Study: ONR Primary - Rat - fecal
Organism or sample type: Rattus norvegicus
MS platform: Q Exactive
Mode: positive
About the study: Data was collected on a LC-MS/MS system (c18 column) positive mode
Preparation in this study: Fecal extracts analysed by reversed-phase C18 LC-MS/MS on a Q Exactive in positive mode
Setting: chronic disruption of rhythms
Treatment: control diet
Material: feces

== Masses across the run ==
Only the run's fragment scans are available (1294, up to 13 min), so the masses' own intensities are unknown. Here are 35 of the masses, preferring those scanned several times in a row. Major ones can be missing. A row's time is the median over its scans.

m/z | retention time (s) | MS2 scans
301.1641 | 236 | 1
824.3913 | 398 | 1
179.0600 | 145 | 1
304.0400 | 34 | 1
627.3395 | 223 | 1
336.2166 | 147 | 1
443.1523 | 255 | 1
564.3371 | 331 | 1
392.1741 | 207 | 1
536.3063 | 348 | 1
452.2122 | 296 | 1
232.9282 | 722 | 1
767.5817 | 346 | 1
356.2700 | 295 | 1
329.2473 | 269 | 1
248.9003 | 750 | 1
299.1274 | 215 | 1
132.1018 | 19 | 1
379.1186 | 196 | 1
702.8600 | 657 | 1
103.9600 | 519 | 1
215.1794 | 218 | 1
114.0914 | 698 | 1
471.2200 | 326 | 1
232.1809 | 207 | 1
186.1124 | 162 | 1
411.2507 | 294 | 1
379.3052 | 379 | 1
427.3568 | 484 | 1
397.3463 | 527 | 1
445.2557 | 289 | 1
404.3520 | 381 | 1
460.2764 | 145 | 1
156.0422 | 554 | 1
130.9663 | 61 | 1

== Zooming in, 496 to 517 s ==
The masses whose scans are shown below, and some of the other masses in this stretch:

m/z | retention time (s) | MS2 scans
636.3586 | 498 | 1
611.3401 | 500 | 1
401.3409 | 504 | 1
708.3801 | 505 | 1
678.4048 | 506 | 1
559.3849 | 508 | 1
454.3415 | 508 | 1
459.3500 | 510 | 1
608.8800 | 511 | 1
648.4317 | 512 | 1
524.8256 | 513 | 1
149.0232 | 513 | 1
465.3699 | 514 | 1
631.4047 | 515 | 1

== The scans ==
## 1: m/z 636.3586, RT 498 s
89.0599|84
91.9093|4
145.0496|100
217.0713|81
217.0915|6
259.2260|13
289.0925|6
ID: C30H54NO13+; most likely C30H50O13 as [M+NH4]+. No structure assigned. Confidence 0.73. Likely class: Carboxylic acids and derivatives.
Candidates for C30H50O13 [M+NH4]+, with the chance of each:
CCCCCCCCCCCCOC(=O)C(C)OC(=O)C(C)OC(=O)C(C)OC(=O)C(C)OC(=O)C(C)OC(=O)C(C)O (in silico): 0.13
none of these: 0.87
Peak formulas, by exact mass:
m/z 289.0925 C12H17O8+
m/z 259.2260 C15H31O3+
m/z 217.0713 C9H13O6+
m/z 145.0496 C6H9O4+
m/z 89.0599 C4H9O2+

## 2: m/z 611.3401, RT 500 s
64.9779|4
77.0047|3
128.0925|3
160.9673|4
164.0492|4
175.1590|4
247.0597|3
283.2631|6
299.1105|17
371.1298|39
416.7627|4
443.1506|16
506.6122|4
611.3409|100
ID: No confident match or formula.

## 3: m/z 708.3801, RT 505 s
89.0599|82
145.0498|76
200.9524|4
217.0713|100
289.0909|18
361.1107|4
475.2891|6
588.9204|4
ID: Small ions: 145.0498 C6H9O4+, 89.0599 C4H9O2+. Commonly read as 89.0599 (polyethylene glycol unit), though other structures fit.

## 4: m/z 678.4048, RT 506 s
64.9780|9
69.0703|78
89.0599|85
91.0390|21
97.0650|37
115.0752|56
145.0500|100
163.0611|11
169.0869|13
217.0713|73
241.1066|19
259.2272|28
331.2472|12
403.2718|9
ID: Small ions: 97.0650 C6H9O+, 91.0390 C3H7O3+, 89.0599 C4H9O2+, 69.0703 C5H9+. Commonly read as 89.0599 (polyethylene glycol unit), though other structures fit.

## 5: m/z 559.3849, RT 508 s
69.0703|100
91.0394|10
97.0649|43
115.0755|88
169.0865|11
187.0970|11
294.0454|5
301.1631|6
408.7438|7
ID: Best ion formula, uncertain: C30H55O9+. Confidence 0.51.
Peak formulas, by exact mass:
m/z 187.0970 C9H15O4+
m/z 169.0865 C9H13O3+
m/z 115.0755 C6H11O2+
m/z 97.0649 C6H9O+
m/z 91.0394 C3H7O3+
m/z 69.0703 C5H9+

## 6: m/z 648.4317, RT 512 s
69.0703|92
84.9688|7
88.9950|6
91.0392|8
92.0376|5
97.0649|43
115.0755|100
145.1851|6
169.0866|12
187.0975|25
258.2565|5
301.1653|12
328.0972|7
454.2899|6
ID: C33H62NO11+; most likely C33H58O11 as [M+NH4]+. No structure assigned. Confidence 0.75.
Peak formulas, by exact mass:
m/z 301.1653 C15H25O6+
m/z 187.0975 C9H15O4+
m/z 169.0866 C9H13O3+
m/z 115.0755 C6H11O2+
m/z 97.0649 C6H9O+
m/z 91.0392 C3H7O3+
m/z 69.0703 C5H9+

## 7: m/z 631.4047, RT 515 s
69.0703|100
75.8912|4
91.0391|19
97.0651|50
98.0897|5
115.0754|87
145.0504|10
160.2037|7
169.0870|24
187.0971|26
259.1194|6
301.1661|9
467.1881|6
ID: Comes out with scan 6, and the two masses fit one molecule, C33H58O11, as [M+NH4]+ there and [M+H]+ here. The ion is then C33H59O11+.
Peak formulas, by exact mass:
m/z 301.1661 C15H25O6+
m/z 187.0971 C9H15O4+
m/z 169.0870 C9H13O3+
m/z 145.0504 C6H9O4+
m/z 115.0754 C6H11O2+
m/z 97.0651 C6H9O+
m/z 91.0391 C3H7O3+
m/z 69.0703 C5H9+

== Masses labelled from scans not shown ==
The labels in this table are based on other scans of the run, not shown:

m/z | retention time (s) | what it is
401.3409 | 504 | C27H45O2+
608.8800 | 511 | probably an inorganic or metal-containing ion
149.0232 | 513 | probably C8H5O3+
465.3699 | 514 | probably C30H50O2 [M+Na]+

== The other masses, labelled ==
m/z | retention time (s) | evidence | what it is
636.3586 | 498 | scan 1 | probably C30H50O13 [M+NH4]+
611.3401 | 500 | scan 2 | unassigned
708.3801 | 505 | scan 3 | unassigned
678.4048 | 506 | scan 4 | unassigned
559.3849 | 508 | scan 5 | tentatively C30H55O9+
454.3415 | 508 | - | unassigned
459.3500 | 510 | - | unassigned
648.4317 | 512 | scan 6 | probably C33H58O11 [M+NH4]+
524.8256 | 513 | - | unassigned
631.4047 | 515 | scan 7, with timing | probably [M+H]+ of the molecule that gives 648.4317 (C33H58O11)

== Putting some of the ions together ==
- At 512 s, 2 masses probably come from one molecule, C33H58O11: 648.4317 [M+NH4]+ and 631.4047 [M+H]+.